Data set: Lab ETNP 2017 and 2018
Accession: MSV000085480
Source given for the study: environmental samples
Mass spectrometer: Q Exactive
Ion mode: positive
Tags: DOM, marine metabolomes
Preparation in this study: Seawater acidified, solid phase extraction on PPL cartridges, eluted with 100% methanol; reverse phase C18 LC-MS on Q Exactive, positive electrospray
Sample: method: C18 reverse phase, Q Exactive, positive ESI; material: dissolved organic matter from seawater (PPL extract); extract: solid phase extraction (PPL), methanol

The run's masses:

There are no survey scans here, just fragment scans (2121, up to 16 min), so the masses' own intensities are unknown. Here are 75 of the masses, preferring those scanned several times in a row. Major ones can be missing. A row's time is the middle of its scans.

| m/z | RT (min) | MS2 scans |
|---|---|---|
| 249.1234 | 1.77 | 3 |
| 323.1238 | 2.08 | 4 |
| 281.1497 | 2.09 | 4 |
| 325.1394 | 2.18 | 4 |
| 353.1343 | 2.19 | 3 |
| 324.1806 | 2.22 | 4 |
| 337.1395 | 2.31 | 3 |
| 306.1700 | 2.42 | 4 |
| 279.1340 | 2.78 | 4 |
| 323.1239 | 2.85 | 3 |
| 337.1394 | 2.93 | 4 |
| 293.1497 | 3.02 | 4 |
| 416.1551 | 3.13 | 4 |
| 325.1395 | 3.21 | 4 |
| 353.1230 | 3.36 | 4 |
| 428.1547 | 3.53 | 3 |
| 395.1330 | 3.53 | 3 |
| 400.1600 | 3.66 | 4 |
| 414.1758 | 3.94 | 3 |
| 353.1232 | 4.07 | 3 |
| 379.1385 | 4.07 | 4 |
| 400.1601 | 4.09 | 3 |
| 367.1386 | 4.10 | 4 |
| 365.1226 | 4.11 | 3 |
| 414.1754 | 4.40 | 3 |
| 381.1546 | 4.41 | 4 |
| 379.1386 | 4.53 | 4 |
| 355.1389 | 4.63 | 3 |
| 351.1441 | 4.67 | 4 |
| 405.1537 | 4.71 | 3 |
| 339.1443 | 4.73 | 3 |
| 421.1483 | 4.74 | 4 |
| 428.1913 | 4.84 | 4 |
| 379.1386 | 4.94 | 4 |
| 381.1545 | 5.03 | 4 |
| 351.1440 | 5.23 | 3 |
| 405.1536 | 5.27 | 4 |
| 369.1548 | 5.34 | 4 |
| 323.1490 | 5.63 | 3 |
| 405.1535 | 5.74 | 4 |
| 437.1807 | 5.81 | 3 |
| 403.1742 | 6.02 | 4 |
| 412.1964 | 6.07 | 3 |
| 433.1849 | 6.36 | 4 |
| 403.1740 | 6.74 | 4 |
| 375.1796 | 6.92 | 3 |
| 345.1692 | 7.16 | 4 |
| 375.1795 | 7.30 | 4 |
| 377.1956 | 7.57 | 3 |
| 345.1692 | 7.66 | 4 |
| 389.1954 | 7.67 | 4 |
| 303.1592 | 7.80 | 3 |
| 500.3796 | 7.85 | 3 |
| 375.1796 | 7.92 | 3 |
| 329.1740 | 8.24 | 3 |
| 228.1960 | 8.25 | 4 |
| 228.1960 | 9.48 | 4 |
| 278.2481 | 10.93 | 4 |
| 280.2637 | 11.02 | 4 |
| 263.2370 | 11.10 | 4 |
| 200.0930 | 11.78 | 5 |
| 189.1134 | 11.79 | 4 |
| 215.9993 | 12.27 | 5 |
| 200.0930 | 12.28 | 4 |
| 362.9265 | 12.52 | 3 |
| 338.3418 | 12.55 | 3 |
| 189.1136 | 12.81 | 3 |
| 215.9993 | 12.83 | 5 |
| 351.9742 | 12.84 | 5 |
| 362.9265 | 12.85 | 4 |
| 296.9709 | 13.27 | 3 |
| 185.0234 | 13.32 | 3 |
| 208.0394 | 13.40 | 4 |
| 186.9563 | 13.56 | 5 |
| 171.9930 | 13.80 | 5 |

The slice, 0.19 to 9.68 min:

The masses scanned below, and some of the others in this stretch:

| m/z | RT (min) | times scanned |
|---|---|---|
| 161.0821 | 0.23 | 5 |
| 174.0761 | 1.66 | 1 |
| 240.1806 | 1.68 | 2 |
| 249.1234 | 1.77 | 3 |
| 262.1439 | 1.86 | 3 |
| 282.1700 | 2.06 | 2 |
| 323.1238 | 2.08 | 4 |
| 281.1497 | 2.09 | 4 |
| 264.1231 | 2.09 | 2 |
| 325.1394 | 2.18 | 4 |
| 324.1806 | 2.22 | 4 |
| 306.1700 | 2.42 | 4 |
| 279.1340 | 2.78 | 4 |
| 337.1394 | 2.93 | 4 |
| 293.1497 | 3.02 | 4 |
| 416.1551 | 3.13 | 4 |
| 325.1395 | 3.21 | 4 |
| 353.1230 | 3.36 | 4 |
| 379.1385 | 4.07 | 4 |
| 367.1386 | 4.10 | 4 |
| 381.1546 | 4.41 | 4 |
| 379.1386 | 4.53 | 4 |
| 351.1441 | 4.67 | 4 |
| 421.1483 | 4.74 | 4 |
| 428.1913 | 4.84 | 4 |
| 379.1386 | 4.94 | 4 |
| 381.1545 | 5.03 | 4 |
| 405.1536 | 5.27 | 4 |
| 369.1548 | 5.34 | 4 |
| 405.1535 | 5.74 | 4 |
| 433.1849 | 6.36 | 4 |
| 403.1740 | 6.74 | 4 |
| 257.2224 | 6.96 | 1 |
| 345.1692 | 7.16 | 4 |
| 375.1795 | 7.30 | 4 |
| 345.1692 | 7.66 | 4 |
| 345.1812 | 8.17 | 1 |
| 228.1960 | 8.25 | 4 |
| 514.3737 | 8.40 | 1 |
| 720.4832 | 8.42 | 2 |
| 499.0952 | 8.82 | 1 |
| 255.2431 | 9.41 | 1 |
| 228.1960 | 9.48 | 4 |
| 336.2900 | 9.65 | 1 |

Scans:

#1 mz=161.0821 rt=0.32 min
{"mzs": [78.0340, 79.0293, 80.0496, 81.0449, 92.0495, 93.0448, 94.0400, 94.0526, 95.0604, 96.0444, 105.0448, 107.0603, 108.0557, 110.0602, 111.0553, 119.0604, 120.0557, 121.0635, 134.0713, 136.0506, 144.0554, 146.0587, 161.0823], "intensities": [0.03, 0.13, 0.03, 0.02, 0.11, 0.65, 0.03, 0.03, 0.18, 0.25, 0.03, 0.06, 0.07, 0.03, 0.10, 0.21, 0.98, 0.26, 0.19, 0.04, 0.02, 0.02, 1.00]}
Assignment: Ion formula C8H9N4+; adduct and structure open.
Peaks: 79.0293 C4H3N2+ (C4H6N2 lost) | 92.0495 C6H6N+ (C2H3N3 lost) | 93.0448 C5H5N2+ (C3H4N2 lost) | 95.0604 C5H7N2+ (C3H2N2 lost) | 107.0603 C6H7N2+ (C2H2N2 lost) | 108.0557 C5H6N3+ (C3H3N lost) | 119.0604 C7H7N2+ (CH2N2 lost) | 120.0557 C6H6N3+ (C2H3N lost) | 121.0635 C6H7N3+• | 134.0713 C7H8N3+ (HCN lost) | 161.0823 C8H9N4+ (precursor)

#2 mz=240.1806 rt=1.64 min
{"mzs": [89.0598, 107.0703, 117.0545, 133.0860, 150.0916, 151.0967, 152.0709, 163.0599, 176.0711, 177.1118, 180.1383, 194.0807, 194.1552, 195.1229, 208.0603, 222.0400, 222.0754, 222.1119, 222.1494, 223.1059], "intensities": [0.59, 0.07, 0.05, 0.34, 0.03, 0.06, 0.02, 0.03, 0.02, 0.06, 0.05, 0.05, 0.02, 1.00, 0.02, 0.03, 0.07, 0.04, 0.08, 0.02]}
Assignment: Ion C10H26NO5+, likely [M+NH4]+ of C10H22O5; structure open. Likely class: Organooxygen compounds.
Peaks: 89.0598 C4H9O2+ | 107.0703 C4H11O3+ | 117.0545 C5H9O3+ | 151.0967 C6H15O4+ (C4H11NO lost) | 177.1118 C8H17O4+ | 195.1229 C8H19O5+ (C2H7N lost)
Structure candidates for C10H22O5 [M+NH4]+, most likely first: 3,6,9,12-Tetraoxatetradecan-1-ol, CCOCCOCCOCCOCCO 0.43 | none of these 0.57

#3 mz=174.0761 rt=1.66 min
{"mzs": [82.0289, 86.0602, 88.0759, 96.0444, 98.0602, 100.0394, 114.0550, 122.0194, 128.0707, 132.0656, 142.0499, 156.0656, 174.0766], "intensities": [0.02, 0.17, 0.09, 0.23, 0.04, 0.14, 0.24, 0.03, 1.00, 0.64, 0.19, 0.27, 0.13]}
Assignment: Ion C7H12NO4+, likely [M+H]+ of C7H11NO4; structure open. Likely class: Carboxylic acids and derivatives.
Peaks: 86.0602 C4H8NO+ (C3H4O3 lost) | 88.0759 C4H10NO+ (C3H2O3 lost) | 96.0444 C5H6NO+ (C2H6O3 lost) | 98.0602 C5H8NO+ (C2H4O3 lost) | 100.0394 C4H6NO2+ (C3H6O2 lost) | 114.0550 C5H8NO2+ (C2H4O2 lost) | 128.0707 C6H10NO2+ (CH2O2 lost) | 132.0656 C5H10NO3+ (C2H2O lost) | 142.0499 C6H8NO3+ (CH4O lost) | 156.0656 C7H10NO3+ (H2O lost) | 174.0766 C7H12NO4+ (precursor)

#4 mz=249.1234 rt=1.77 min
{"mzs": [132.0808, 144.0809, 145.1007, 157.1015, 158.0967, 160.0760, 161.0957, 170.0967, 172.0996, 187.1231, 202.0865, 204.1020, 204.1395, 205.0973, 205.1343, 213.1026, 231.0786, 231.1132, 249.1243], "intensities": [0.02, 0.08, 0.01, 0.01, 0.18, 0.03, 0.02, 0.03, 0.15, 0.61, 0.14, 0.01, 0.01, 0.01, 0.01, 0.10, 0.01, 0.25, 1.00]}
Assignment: Ion C13H17N2O3+, likely [M+H]+ of C13H16N2O3; structure open.
Peaks: 144.0809 C10H10N+ | 158.0967 C11H12N+ (C2H5NO3 lost) | 160.0760 C10H10NO+ (C3H7NO2 lost) | 170.0967 C12H12N+ (CH5NO3 lost) | 172.0996 C11H12N2+• | 187.1231 C12H15N2+ (CH2O3 lost) | 202.0865 C12H12NO2+ (CH5NO lost) | 213.1026 C13H13N2O+ (2 H2O lost) | 231.1132 C13H15N2O2+ (H2O lost) | 249.1243 C13H17N2O3+ (precursor)

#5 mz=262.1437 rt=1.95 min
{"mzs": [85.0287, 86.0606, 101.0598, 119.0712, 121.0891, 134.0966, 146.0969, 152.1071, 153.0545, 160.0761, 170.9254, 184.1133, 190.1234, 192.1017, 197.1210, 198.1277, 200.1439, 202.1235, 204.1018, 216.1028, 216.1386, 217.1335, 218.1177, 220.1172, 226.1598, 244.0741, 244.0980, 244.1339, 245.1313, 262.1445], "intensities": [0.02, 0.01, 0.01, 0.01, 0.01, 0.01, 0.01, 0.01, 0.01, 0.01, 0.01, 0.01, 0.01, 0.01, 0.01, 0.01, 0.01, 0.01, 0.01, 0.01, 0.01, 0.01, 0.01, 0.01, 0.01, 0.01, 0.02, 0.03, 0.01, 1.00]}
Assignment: Ion formula C15H20NO3+; adduct and structure open.
Peaks: 85.0287 C4H5O2+ | 86.0606 C4H8NO+ | 101.0598 C5H9O2+ | 119.0712 C5H11O3+ | 121.0891 C8H11N+• | 134.0966 C9H12N+ | 146.0969 C10H12N+ | 152.1071 C9H14NO+ | 153.0545 C8H9O3+ | 160.0761 C10H10NO+ | 190.1234 C12H16NO+ (C3H4O2 lost) | 192.1017 C11H14NO2+ (C4H6O lost) | 197.1210 C14H15N+• | 198.1277 C14H16N+ (CH2O2 + H2O lost) | 200.1439 C14H18N+ (CH2O3 lost) | 202.1235 C13H16NO+ (C2H4O2 lost) | 204.1018 C12H14NO2+ (C3H6O lost) | 216.1028 C13H14NO2+ (C2H6O lost) | 216.1386 C14H18NO+ (CH2O2 lost) | 218.1177 C13H16NO2+ (C2H4O lost) | 244.1339 C15H18NO2+ (H2O lost) | 262.1445 C15H20NO3+ (precursor)
Structure candidates for C15H19NO3 [M+H]+, most likely first: O=C1CC2C(=CCN3C(=O)CC4CCCCC423)CO1 0.37 | CC1=C2CC34OC3(C)CC3NC34C(C)CC2OC1=O 0.10 | 6-(2,3-dihydro-1H-inden-5-ylamino)-6-oxohexanoic acid, O=C(O)CCCCC(=O)Nc1ccc2c(c1)CCC2 0.04 | O=C1CC2=C(CO1)C13CCCCC1CC(=O)N3CC2 0.03 | none of these 0.46

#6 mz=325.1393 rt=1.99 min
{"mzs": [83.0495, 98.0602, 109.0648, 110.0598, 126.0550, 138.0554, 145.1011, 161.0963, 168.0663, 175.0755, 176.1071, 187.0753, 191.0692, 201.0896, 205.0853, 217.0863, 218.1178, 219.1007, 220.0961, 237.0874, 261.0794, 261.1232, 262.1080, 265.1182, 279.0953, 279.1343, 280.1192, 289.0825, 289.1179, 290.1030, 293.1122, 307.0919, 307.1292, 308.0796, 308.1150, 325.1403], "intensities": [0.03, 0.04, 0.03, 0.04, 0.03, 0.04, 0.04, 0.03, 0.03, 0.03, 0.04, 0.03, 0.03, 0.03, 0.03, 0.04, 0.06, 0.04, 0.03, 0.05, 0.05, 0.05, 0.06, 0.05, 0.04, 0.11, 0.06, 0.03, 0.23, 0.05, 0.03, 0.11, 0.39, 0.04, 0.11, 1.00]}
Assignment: Ion C15H21N2O6+, likely [M+H]+ of C15H20N2O6; structure open.
Peaks: 83.0495 C5H7O+ | 98.0602 C5H8NO+ | 109.0648 C7H9O+ | 110.0598 C6H8NO+ | 126.0550 C6H8NO2+ | 138.0554 C7H8NO2+ | 145.1011 C11H13+ | 161.0963 C11H13O+ | 168.0663 C8H10NO3+ | 175.0755 C11H11O2+ | 176.1071 C11H14NO+ | 187.0753 C12H11O2+ | 205.0853 C12H13O3+ | 217.0863 C13H13O3+ | 218.1178 C13H16NO2+ | 220.0961 C12H14NO3+ | 237.0874 C11H13N2O4+ (C4H8O2 lost) | 261.1232 C14H17N2O3+ (CH2O2 + H2O lost) | 262.1080 C14H16NO4+ (CH5NO2 lost) | 265.1182 C13H17N2O4+ (C2H4O2 lost) | 279.1343 C14H19N2O4+ (CH2O2 lost) | 280.1192 C14H18NO5+ (CH3NO lost) | 289.1179 C15H17N2O4+ (2 H2O lost) | 290.1030 C15H16NO5+ (H2O + NH3 lost) | 307.1292 C15H19N2O5+ (H2O lost) | 325.1403 C15H21N2O6+ (precursor)

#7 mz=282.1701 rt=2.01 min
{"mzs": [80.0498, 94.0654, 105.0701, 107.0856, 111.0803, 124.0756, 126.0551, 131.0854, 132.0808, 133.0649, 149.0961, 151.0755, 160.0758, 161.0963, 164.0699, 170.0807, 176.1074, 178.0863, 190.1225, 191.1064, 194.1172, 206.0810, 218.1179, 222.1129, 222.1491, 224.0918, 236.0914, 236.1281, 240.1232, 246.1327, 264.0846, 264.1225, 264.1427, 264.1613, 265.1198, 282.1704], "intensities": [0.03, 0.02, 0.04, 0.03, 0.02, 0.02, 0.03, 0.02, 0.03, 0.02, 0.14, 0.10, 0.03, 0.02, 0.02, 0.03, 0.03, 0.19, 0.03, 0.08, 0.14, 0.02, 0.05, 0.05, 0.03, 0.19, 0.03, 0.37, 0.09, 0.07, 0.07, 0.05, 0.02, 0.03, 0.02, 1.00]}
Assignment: Ion formula C15H24NO4+; adduct and structure open.
Peaks: 80.0498 C5H6N+ | 94.0654 C6H8N+ | 105.0701 C8H9+ | 107.0856 C8H11+ | 111.0803 C7H11O+ | 124.0756 C7H10NO+ | 126.0551 C6H8NO2+ | 131.0854 C10H11+ | 132.0808 C9H10N+ | 133.0649 C9H9O+ | 149.0961 C10H13O+ | 151.0755 C9H11O2+ | 161.0963 C11H13O+ | 164.0699 C9H10NO2+ | 170.0807 C8H12NO3+ | 176.1074 C11H14NO+ | 178.0863 C10H12NO2+ | 190.1225 C12H16NO+ (C3H8O3 lost) | 191.1064 C12H15O2+ (C3H9NO2 lost) | 194.1172 C11H16NO2+ (C4H8O2 lost) | 218.1179 C13H16NO2+ | 222.1129 C12H16NO3+ (C3H8O lost) | 222.1491 C13H20NO2+ (C2H4O2 lost) | 224.0918 C11H14NO4+ (C4H10 lost) | 236.1281 C13H18NO3+ (C2H6O lost) | 240.1232 C12H18NO4+ (C3H6 lost) | 282.1704 C15H24NO4+ (precursor)

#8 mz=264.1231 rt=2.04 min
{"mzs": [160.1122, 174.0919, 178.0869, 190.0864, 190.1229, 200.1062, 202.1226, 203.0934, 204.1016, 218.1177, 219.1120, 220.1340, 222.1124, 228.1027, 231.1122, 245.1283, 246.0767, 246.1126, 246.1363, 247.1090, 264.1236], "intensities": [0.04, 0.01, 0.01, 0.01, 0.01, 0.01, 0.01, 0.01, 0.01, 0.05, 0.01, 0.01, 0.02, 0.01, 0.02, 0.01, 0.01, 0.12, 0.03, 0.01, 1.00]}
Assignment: Ion formula C14H18NO4+; adduct and structure open.
Peaks: 160.1122 C11H14N+ | 174.0919 C11H12NO+ (C3H6O3 lost) | 178.0869 C10H12NO2+ (C4H6O2 lost) | 190.0864 C11H12NO2+ (C3H6O2 lost) | 190.1229 C12H16NO+ (C2H2O3 lost) | 200.1062 C13H14NO+ (CH2O2 + H2O lost) | 202.1226 C13H16NO+ (CH2O3 lost) | 204.1016 C12H14NO2+ (C2H4O2 lost) | 218.1177 C13H16NO2+ (CH2O2 lost) | 220.1340 C13H18NO2+ (CO2 lost) | 222.1124 C12H16NO3+ (C2H2O lost) | 228.1027 C14H14NO2+ (2 H2O lost) | 246.1126 C14H16NO3+ (H2O lost) | 264.1236 C14H18NO4+ (precursor)

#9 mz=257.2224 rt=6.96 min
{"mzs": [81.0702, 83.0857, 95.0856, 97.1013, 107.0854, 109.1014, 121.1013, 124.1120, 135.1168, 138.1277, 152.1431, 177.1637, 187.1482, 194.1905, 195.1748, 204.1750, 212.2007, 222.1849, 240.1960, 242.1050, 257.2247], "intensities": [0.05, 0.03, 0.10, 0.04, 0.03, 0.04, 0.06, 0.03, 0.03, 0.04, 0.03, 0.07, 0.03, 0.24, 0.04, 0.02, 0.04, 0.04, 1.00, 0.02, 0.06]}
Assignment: Ion C14H29N2O2+, likely [M+H]+ of C14H28N2O2; structure open. Likely class: Fatty Acyls.
Peaks: 81.0702 C6H9+ | 95.0856 C7H11+ | 121.1013 C9H13+ | 138.1277 C9H16N+ | 177.1637 C13H21+ | 194.1905 C13H24N+ (CH5NO2 lost) | 212.2007 C13H26NO+ (CH3NO lost) | 222.1849 C14H24NO+ (H2O + NH3 lost) | 240.1960 C14H26NO2+ (NH3 lost) | 257.2247 C14H29N2O2+ (precursor)
Structure candidates, most likely first: tetradecanediamide, NC(=O)CCCCCCCCCCCCC(N)=O as [M+H]+ 0.44 | 13-cyanotridecanoic acid, N#CCCCCCCCCCCCCC(=O)O as [M+NH4]+ 0.07 | none of these 0.49

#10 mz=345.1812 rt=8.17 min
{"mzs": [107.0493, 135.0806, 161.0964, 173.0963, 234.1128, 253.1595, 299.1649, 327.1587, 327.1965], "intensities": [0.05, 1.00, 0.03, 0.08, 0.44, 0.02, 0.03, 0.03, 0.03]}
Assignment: Ion formula C19H25N2O4+; adduct and structure open.
Peaks: 107.0493 C7H7O+ | 135.0806 C9H11O+ | 173.0963 C12H13O+ | 234.1128 C13H16NO3+

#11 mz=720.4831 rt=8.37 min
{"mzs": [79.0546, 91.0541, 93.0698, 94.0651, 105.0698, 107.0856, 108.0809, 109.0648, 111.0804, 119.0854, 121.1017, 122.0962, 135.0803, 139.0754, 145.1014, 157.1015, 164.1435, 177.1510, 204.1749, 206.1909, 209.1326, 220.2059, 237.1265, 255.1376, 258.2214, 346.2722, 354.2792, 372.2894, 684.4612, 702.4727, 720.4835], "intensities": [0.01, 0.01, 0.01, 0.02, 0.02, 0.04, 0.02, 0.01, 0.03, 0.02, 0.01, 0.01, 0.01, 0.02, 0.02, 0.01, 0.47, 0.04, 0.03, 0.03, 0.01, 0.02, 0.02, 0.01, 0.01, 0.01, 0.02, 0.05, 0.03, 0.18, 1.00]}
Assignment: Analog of pinnatoxin E (C=CC1=CC2C3OC4(CC5CCCC6(CCC7(OC(CCC7(C)O)CC(=C)CCCC7=NCC(C)C(C)CC72CC1)O6)O5)CC(C)C(O)C3O4); mass difference +26.0157, +C2H2. So [M+H]+ of C44H65NO7. Treat the relationship as a lead only.
Peaks: 79.0546 C6H7+ | 91.0541 C7H7+ | 93.0698 C7H9+ | 94.0651 C6H8N+ | 105.0698 C8H9+ | 107.0856 C8H11+ | 108.0809 C7H10N+ | 109.0648 C7H9O+ | 119.0854 C9H11+ | 121.1017 C9H13+ | 122.0962 C8H12N+ | 135.0803 C9H11O+ | 145.1014 C11H13+ | 157.1015 C12H13+ | 164.1435 C11H18N+ | 204.1749 C14H22N+ | 206.1909 C14H24N+ | 220.2059 C15H26N+ | 258.2214 C18H28N+ | 684.4612 C44H62NO5+ (2 H2O lost) | 702.4727 C44H64NO6+ (H2O lost) | 720.4835 C44H66NO7+ (precursor)

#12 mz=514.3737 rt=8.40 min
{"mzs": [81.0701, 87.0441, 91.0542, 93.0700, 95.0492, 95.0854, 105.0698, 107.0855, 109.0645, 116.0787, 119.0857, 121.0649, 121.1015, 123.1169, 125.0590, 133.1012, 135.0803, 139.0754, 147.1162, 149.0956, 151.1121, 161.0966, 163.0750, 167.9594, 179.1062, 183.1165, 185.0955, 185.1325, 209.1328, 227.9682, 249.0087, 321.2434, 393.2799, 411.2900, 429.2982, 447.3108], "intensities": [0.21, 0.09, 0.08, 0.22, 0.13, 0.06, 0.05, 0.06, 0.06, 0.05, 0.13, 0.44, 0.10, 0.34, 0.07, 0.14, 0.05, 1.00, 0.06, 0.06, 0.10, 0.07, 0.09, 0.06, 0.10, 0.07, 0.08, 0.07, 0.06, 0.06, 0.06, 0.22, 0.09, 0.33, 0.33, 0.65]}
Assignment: Ion C28H52NO7+, likely [M+NH4]+ of C28H48O7; structure open.
Peaks: 81.0701 C6H9+ | 87.0441 C4H7O2+ | 91.0542 C7H7+ | 93.0700 C7H9+ | 95.0492 C6H7O+ | 95.0854 C7H11+ | 105.0698 C8H9+ | 107.0855 C8H11+ | 109.0645 C7H9O+ | 119.0857 C9H11+ | 121.0649 C8H9O+ | 121.1015 C9H13+ | 123.1169 C9H15+ | 125.0590 C7H9O2+ | 133.1012 C10H13+ | 135.0803 C9H11O+ | 139.0754 C8H11O2+ | 147.1162 C11H15+ | 149.0956 C10H13O+ | 151.1121 C10H15O+ | 161.0966 C11H13O+ | 163.0750 C10H11O2+ | 179.1062 C11H15O2+ | 183.1165 C14H15+ | 185.0955 C13H13O+ | 185.1325 C14H17+ | 209.1328 C16H17+ | 321.2434 C20H33O3+ | 411.2900 C27H39O3+ | 447.3108 C27H43O5+

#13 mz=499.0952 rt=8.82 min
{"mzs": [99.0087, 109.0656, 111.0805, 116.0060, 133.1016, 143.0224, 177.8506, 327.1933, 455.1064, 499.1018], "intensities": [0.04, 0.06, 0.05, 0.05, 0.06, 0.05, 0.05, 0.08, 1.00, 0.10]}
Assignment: Losses from the precursor: CO2 to 455.1064. Fragments with one fitting formula: 133.1016 C10H13+. No formula scored well. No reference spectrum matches.

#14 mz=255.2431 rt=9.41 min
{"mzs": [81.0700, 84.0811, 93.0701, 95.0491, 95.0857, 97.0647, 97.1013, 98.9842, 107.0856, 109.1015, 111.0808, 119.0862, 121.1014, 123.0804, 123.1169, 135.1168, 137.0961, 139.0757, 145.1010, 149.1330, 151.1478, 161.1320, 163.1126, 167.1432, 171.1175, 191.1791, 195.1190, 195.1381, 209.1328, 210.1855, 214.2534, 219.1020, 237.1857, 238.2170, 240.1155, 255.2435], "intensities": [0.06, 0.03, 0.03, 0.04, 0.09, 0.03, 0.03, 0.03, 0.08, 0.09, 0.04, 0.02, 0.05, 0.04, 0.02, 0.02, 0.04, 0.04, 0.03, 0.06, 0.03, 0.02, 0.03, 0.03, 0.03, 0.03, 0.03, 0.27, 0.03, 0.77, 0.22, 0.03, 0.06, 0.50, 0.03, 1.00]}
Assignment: Ion formula C15H31N2O+; adduct and structure open.
Peaks: 81.0700 C6H9+ | 84.0811 C5H10N+ | 95.0491 C6H7O+ | 95.0857 C7H11+ | 107.0856 C8H11+ | 109.1015 C8H13+ | 111.0808 C7H11O+ | 121.1014 C9H13+ | 123.0804 C8H11O+ | 137.0961 C9H13O+ | 210.1855 C13H24NO+ (C2H7N lost) | 238.2170 C15H28NO+ (NH3 lost) | 255.2435 C15H31N2O+ (precursor)

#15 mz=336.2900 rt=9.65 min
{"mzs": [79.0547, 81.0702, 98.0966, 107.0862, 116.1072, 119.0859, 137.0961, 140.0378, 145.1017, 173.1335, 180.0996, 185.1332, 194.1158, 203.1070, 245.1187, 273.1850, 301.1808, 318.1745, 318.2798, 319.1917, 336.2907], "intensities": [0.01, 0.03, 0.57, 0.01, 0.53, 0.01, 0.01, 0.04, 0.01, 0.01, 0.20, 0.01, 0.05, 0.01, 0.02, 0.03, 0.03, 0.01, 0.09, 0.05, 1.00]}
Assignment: Ion C21H38NO2+, likely [M+H]+ of C21H37NO2; structure open.
Peaks: 81.0702 C6H9+ | 98.0966 C6H12N+ | 116.1072 C6H14NO+ | 318.2798 C21H36NO+ (H2O lost) | 336.2907 C21H38NO2+ (precursor)

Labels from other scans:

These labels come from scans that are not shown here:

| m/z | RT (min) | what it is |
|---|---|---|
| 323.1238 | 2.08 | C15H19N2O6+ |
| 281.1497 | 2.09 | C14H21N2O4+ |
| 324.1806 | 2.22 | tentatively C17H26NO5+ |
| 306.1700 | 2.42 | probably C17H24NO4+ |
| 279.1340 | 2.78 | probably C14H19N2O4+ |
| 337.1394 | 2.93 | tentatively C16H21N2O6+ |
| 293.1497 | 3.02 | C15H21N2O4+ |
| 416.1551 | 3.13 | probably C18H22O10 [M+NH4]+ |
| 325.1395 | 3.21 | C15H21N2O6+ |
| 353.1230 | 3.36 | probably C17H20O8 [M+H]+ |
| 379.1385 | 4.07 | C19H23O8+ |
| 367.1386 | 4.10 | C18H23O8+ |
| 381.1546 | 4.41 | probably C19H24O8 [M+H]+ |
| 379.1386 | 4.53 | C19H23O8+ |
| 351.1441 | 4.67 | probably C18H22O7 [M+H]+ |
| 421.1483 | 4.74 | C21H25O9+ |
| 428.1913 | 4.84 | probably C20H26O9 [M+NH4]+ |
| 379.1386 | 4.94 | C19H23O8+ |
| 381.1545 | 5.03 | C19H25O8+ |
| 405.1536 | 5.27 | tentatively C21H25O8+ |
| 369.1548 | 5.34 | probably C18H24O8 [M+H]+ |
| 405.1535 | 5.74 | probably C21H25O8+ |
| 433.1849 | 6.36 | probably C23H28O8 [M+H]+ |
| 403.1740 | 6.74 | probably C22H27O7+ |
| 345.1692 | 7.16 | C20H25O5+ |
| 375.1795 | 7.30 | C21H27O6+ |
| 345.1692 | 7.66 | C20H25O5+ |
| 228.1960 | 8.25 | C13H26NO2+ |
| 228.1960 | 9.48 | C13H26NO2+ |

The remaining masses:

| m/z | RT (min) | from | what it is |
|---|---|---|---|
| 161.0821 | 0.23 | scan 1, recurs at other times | C8H9N4+ (perhaps background, or a peak's tail) |
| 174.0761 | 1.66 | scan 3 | probably C7H11NO4 [M+H]+ |
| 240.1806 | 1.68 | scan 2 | probably C10H22O5 [M+NH4]+ |
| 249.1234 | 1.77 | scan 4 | probably C13H16N2O3 [M+H]+ |
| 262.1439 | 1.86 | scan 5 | C15H20NO3+ |
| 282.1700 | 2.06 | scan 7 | C15H24NO4+ |
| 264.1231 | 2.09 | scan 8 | C14H18NO4+ |
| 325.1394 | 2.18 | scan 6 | probably C15H20N2O6 [M+H]+ |
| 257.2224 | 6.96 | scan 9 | probably C14H28N2O2 [M+H]+ |
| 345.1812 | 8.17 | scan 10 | C19H25N2O4+ |
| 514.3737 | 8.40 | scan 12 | probably C28H48O7 [M+NH4]+ |
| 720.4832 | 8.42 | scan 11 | probably C44H65NO7 [M+H]+ |
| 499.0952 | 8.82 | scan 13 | no label |
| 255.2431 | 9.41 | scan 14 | C15H31N2O+ |
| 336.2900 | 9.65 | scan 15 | probably C21H37NO2 [M+H]+ |